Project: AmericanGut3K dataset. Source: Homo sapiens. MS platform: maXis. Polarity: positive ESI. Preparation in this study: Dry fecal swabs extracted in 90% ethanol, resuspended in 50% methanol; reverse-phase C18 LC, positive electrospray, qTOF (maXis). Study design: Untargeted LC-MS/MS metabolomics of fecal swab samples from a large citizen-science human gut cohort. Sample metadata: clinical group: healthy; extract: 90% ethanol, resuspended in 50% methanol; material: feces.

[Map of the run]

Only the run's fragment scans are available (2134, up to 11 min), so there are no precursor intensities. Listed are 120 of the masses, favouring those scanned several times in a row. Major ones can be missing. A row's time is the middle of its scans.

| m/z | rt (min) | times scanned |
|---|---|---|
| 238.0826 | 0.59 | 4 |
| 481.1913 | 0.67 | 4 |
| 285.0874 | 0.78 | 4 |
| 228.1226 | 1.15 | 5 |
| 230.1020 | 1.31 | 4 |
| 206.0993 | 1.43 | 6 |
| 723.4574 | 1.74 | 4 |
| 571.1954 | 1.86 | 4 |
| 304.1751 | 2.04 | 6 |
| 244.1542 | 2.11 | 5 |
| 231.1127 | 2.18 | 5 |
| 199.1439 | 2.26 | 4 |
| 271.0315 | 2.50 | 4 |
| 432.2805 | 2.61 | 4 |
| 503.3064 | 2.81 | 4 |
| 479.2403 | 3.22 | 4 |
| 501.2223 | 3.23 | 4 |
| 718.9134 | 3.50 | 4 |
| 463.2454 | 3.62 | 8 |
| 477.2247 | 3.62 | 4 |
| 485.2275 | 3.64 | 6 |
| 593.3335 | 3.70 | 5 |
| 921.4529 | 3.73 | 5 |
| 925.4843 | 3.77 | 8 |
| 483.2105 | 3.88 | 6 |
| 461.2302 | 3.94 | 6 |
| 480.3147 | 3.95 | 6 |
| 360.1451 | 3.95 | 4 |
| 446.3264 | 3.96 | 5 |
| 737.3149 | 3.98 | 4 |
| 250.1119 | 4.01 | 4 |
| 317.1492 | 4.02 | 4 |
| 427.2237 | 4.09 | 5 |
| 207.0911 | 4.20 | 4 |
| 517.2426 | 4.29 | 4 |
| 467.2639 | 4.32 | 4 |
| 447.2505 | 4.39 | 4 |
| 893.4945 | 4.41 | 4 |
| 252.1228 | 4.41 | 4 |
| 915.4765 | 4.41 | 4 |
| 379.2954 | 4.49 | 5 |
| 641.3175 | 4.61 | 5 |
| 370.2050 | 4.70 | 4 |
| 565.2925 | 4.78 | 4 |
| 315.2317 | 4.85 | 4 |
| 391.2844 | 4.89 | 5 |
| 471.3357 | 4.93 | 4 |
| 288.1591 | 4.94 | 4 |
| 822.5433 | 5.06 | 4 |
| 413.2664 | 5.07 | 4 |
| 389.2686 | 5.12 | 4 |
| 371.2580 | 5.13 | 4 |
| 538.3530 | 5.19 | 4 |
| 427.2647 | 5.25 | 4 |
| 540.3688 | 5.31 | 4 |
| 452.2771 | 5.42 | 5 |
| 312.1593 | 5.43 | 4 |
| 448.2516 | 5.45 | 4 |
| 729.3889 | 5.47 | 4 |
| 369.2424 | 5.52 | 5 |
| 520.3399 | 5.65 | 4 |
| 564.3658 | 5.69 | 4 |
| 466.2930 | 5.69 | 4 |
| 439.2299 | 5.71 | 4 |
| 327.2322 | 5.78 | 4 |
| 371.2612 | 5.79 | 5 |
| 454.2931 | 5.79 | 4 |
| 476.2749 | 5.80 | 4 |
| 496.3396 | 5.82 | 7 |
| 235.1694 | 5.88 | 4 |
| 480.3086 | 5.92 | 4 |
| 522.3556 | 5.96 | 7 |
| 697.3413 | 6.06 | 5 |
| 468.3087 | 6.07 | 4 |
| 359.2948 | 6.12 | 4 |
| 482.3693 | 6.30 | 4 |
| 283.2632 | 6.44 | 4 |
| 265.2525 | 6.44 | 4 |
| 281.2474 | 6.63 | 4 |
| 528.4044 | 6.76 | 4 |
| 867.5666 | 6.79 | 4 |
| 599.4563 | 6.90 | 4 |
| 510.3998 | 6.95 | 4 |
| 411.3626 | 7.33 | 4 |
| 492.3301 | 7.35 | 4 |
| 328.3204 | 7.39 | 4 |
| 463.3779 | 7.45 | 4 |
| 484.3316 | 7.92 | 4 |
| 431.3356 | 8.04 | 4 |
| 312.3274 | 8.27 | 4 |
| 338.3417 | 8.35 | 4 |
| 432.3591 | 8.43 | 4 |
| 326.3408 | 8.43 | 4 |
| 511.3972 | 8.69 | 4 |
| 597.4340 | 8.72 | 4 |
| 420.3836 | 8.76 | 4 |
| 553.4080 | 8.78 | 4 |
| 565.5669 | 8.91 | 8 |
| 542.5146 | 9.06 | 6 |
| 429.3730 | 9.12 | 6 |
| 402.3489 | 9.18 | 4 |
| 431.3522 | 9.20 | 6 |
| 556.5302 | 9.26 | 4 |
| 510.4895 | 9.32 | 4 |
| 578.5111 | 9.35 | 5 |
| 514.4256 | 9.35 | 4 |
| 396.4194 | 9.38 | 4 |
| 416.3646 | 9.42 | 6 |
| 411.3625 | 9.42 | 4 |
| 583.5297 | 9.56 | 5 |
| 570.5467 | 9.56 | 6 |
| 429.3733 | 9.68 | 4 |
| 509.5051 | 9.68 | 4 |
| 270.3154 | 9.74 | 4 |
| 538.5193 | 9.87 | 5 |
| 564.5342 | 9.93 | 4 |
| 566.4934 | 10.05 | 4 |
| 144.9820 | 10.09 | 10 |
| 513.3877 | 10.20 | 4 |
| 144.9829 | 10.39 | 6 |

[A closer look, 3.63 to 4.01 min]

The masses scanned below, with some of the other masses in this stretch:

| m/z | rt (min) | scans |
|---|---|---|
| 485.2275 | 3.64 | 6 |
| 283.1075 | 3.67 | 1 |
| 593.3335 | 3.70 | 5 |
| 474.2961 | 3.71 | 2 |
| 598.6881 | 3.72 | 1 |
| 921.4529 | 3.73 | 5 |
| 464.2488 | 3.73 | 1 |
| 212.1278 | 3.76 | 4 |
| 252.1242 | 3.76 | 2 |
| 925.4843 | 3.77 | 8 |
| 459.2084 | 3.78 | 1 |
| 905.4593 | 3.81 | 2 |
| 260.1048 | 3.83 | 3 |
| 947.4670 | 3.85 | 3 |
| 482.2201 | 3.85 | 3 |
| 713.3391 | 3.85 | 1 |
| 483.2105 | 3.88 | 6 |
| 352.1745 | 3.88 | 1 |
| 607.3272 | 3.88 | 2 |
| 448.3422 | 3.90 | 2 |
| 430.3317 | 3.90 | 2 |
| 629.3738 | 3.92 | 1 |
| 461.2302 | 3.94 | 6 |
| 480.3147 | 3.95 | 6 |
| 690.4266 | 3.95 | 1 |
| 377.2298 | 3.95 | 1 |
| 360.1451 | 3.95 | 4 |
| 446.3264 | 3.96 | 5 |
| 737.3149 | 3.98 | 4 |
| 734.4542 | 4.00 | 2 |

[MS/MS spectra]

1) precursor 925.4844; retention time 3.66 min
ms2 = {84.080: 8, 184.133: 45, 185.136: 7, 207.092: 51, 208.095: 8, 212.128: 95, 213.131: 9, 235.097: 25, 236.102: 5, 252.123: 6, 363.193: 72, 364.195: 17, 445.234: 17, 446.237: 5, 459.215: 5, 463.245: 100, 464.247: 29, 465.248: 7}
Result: Best ion formula, uncertain: C50H61N12O6+. This ion alone may not settle the call. (p = 0.65).
Assigned peaks:
  84.080 C5H10N+
  184.133 C10H18NO2+
  207.092 C14H11N2+
  212.128 C11H18NO3+

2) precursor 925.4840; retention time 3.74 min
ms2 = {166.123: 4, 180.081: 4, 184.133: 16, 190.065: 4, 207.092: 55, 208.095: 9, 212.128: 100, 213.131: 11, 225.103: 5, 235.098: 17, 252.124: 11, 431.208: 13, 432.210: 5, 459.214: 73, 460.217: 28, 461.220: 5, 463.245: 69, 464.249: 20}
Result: Best ion formula, uncertain: C50H61N12O6+. This ion alone may not settle the call. (p = 0.59).
Assigned peaks:
  166.123 C10H16NO+
  184.133 C10H18NO2+
  207.092 C14H11N2+
  212.128 C11H18NO3+
  235.098 C14H11N4+
  252.124 C14H14N5+

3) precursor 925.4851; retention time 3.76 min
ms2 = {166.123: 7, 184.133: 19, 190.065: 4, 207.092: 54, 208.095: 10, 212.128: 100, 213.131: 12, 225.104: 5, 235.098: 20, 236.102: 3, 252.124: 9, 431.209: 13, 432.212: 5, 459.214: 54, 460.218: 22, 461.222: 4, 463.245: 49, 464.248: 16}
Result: Likely formula C25H30N6O3 ([2M+H]+, ion C50H61N12O6+). This ion alone may not settle the call. (p = 0.73).
Assigned peaks:
  166.123 C10H16NO+
  184.133 C10H18NO2+
  207.092 C14H11N2+
  212.128 C11H18NO3+
  235.098 C14H11N4+
  252.124 C14H14N5+

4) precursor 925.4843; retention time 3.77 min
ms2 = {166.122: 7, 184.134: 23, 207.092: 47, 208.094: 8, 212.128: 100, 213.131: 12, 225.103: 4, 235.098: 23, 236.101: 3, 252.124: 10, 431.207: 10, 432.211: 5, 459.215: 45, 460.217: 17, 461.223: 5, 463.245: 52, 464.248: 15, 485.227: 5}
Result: Likely formula C25H30N6O3 ([2M+H]+, ion C50H61N12O6+). This ion alone may not settle the call. (p = 0.77).
Assigned peaks:
  166.122 C10H16NO+
  184.134 C10H18NO2+
  207.092 C14H11N2+
  212.128 C11H18NO3+
  235.098 C14H11N4+
  252.124 C14H14N5+
  431.207 C25H27N4O3+

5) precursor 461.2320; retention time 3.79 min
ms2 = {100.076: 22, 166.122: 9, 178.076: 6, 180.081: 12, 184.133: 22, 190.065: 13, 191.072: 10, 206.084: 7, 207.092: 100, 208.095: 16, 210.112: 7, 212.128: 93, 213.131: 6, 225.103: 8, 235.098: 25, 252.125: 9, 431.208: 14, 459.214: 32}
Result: Likely formula C25H28N6O3 ([M+H]+, ion C25H29N6O3+). (p = 0.93).
Assigned peaks:
  100.076 C5H10NO+
  166.122 C10H16NO+
  180.081 C13H10N+
  184.133 C10H18NO2+
  190.065 C14H8N+
  207.092 C14H11N2+
  210.112 C11H16NO3+
  212.128 C11H18NO3+
  235.098 C14H11N4+
  252.125 C14H14N5+

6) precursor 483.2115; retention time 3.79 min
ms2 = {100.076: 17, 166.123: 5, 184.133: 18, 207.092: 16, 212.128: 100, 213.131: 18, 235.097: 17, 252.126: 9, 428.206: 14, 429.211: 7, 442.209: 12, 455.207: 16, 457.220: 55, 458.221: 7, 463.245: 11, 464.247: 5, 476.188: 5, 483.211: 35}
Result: Elutes with scan 5, and together they fit one molecule, C25H28N6O3, as [M+H]+ there and [M+Na]+ here. That would make the ion C25H28N6NaO3+.
Assigned peaks:
  100.076 C5H10NO+
  166.123 C10H16NO+
  184.133 C10H18NO2+
  207.092 C14H11N2+
  212.128 C11H18NO3+
  235.097 C14H11N4+
  483.211 precursor

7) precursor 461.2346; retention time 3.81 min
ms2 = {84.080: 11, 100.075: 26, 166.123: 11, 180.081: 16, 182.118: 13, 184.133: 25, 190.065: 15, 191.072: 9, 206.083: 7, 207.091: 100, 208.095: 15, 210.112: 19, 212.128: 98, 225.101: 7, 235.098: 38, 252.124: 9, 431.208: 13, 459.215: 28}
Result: Small ions: 166.123 C10H16NO+, 84.080 C5H10N+.

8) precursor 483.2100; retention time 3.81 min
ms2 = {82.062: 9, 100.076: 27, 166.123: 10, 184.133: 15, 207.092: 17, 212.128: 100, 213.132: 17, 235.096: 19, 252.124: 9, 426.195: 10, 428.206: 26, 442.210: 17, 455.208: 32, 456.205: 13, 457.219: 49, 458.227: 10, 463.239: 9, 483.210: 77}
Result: Appears at about the same time as scan 5, and the two masses fit one molecule, C25H28N6O3, as [M+H]+ there and [M+Na]+ here. So this ion is probably C25H28N6NaO3+.
Assigned peaks:
  82.062 C3H9NNa+
  100.076 C5H10NO+
  166.123 C10H16NO+
  184.133 C10H18NO2+
  207.092 C14H11N2+
  212.128 C11H18NO3+
  235.096 C12H12N4Na+
  252.124 C14H14N5+
  442.210 C25H26N6O2+•
  483.210 precursor

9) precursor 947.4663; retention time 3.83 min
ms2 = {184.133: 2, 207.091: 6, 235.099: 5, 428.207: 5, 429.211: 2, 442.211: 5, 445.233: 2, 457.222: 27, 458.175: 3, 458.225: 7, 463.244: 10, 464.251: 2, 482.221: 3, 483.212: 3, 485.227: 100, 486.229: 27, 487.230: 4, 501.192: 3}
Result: Comes out with scan 3, and together they fit one molecule, C25H30N6O3, as [2M+H]+ there and [2M+Na]+ here. The ion is then C50H60N12NaO6+.

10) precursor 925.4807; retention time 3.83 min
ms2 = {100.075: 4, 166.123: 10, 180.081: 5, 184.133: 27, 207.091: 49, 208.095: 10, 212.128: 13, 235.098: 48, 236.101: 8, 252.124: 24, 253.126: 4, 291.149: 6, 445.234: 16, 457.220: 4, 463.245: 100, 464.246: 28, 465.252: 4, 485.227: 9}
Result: Best ion formula, uncertain: C50H61N12O6+. This ion alone may not settle the call. (p = 0.73).
Assigned peaks:
  100.075 C5H10NO+
  166.123 C10H16NO+
  180.081 C13H10N+
  184.133 C10H18NO2+
  207.091 C14H11N2+
  212.128 C11H18NO3+
  235.098 C14H11N4+
  252.124 C14H14N5+

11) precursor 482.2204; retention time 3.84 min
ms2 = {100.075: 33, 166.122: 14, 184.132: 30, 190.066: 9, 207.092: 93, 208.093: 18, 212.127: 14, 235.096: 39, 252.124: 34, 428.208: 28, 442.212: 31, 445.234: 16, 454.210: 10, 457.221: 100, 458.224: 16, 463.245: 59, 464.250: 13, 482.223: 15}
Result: Small ions: 166.122 C10H16NO+.

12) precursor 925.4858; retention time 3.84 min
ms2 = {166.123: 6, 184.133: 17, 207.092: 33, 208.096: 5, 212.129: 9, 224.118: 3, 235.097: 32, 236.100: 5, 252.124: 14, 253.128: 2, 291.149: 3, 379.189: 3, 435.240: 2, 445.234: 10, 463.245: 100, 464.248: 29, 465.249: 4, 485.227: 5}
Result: Likely formula C25H30N6O3 ([2M+H]+, ion C50H61N12O6+). This ion alone may not settle the call. (p = 0.73).
Assigned peaks:
  166.123 C10H16NO+
  184.133 C10H18NO2+
  207.092 C14H11N2+
  235.097 C14H11N4+
  252.124 C14H14N5+

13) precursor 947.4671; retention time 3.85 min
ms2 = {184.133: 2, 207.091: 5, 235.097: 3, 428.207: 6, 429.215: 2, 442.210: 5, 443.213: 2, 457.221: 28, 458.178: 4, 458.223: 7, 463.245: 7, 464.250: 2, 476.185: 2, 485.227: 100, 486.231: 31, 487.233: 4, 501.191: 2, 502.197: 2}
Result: Elutes with scan 3, and together they fit one molecule, C25H30N6O3, as [2M+H]+ there and [2M+Na]+ here. The ion is then C50H60N12NaO6+.

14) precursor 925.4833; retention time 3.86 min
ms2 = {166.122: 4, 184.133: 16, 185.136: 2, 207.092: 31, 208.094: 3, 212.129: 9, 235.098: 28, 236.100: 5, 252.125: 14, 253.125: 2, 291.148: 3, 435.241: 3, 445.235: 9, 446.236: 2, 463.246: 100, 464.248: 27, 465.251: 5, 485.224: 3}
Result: Best ion formula, uncertain: C50H61N12O6+. This ion alone may not settle the call. (p = 0.73).
Assigned peaks:
  166.122 C10H16NO+
  184.133 C10H18NO2+
  207.092 C14H11N2+
  212.129 C11H18NO3+
  235.098 C14H11N4+
  252.125 C14H14N5+

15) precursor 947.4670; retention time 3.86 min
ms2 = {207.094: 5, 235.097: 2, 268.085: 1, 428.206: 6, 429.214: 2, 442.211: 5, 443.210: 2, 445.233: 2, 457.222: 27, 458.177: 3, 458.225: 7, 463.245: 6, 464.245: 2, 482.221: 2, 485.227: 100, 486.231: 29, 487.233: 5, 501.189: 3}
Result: Elutes with scan 3, and the two masses fit one molecule, C25H30N6O3, as [2M+H]+ there and [2M+Na]+ here. So this ion is probably C50H60N12NaO6+.

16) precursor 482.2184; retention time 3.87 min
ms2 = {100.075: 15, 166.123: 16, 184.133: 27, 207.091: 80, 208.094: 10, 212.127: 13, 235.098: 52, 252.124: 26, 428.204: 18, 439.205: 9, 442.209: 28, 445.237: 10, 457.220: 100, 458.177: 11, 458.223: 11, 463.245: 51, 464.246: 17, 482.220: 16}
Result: Small ions: 166.123 C10H16NO+, 100.075 C5H10NO+.

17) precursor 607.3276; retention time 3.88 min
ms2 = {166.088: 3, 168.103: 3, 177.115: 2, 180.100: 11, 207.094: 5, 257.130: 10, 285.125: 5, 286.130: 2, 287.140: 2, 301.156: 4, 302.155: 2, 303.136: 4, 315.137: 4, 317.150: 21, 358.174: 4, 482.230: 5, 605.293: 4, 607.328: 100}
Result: Best ion formula, uncertain: C27H52NaO13+. This ion alone may not settle the call. (p = 0.58).
Assigned peaks:
  315.137 C22H19O2+
  607.328 precursor

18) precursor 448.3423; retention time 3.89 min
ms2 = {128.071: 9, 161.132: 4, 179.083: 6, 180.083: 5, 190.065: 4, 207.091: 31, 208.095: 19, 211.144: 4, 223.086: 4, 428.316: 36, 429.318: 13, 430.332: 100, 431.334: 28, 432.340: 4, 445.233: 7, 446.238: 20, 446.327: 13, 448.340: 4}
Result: Best ion formula, uncertain: C27H46NO4+. This scan alone may not settle the call.

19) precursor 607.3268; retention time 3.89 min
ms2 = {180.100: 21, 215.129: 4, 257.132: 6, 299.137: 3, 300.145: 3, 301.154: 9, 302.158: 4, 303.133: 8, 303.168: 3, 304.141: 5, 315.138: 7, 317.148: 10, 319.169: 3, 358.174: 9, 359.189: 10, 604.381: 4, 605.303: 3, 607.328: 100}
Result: Best ion formula, uncertain: C27H52NaO13+. This ion alone may not settle the call.

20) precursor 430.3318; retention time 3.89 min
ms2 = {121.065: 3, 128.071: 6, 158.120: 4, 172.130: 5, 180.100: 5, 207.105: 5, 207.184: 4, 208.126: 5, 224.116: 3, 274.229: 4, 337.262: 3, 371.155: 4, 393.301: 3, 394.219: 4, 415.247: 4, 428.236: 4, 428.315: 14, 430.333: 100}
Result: Best ion formula, uncertain: C27H44NO3+.

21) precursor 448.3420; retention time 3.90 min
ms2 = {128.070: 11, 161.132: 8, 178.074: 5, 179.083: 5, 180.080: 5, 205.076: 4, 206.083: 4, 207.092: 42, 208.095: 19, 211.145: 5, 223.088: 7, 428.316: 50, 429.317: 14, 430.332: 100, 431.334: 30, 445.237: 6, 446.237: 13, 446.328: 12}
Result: Ion formula C27H46NO4+; adduct and structure open. This scan alone may not settle the call.

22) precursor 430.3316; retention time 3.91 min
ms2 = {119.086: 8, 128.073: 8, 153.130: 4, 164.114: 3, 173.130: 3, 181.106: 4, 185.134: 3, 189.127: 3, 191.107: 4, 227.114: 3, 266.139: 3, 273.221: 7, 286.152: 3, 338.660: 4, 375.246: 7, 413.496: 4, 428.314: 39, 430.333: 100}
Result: Small ions: 119.086 C9H11+. Formula candidates: C27H44NO3+, score 0.28.

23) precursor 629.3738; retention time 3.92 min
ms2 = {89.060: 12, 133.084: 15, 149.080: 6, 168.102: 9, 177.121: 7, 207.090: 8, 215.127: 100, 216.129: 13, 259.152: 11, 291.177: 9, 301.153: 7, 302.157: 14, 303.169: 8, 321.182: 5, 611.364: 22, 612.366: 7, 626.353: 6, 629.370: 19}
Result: Likely formula C29H56O14 ([M+H]+, ion C29H57O14+). This scan alone may not settle the call. (p = 0.75).
Assigned peaks:
  89.060 C4H9O2+
  149.080 C6H13O4+
  215.127 C11H19O4+
  611.364 C29H55O13+
  629.370 precursor
Structure candidates for C29H56O14 [M+H]+, most likely first:
  C#CCOCCOCCOCCOCCOCCOCCOCCOCCOCCOCCOCCOCCOCCO, p=0.31
  something else, p=0.69

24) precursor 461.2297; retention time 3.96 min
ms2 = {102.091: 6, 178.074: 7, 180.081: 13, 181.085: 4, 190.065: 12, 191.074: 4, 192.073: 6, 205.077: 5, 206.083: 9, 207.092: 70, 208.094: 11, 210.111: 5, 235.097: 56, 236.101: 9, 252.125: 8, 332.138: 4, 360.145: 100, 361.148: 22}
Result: Likely formula C25H28N6O3 ([M+H]+, ion C25H29N6O3+). (p = 0.94). Likely class: Benzene and substituted derivatives.
Assigned peaks:
  102.091 C5H12NO+
  190.065 C14H8N+
  207.092 C14H11N2+
  235.097 C14H11N4+
  252.125 C14H14N5+
  332.138 C20H18N3O2+
  360.145 C20H18N5O2+

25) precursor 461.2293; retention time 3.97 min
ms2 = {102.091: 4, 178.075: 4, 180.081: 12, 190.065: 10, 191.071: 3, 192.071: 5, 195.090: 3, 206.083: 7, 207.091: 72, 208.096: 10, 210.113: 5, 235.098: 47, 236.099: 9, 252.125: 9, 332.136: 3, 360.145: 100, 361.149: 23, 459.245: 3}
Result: Likely formula C25H28N6O3 ([M+H]+, ion C25H29N6O3+). (p = 0.75).
Assigned peaks:
  102.091 C5H12NO+
  190.065 C14H8N+
  207.091 C14H11N2+
  210.113 C11H16NO3+
  235.098 C14H11N4+
  252.125 C14H14N5+
  360.145 C20H18N5O2+

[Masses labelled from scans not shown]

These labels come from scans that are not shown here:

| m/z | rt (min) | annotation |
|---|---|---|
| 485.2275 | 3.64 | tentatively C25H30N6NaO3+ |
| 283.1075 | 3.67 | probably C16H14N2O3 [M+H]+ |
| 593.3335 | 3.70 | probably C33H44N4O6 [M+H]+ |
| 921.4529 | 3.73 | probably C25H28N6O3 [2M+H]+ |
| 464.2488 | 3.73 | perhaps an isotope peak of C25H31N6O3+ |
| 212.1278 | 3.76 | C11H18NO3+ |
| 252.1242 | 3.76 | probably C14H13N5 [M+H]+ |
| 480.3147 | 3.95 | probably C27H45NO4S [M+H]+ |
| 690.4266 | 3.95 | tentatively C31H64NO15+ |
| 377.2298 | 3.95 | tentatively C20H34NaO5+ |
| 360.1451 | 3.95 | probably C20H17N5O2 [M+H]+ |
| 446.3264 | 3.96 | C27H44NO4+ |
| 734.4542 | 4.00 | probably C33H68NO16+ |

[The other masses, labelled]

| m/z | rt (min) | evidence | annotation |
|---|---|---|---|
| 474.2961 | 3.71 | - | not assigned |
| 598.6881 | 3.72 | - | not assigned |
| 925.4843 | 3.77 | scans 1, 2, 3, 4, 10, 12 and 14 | probably C25H30N6O3 [2M+H]+ |
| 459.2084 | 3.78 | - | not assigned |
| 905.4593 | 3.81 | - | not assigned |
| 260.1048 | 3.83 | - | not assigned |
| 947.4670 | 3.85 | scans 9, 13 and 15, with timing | probably [2M+Na]+ of the molecule that gives 925.4843 (C25H30N6O3) |
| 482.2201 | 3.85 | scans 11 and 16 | not assigned |
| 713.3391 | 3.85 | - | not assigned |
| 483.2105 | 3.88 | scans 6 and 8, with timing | probably [M+Na]+ of the molecule that gives 461.2302 (C25H28N6O3) |
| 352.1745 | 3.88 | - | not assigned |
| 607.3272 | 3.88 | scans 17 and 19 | tentatively C27H52NaO13+ |
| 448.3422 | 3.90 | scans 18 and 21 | tentatively C27H46NO4+ |
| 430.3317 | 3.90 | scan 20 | tentatively C27H44NO3+ |
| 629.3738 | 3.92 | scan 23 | probably C29H56O14 [M+H]+ |
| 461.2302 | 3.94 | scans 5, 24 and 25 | probably C25H28N6O3 [M+H]+ |
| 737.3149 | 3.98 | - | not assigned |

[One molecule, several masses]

- At 3.77 min, 2 masses probably come from one molecule, C25H30N6O3: 925.4843 [2M+H]+ and 947.4670 [2M+Na]+.
- At 3.94 min, 2 masses probably come from one molecule, C25H28N6O3: 461.2302 [M+H]+ and 483.2105 [M+Na]+.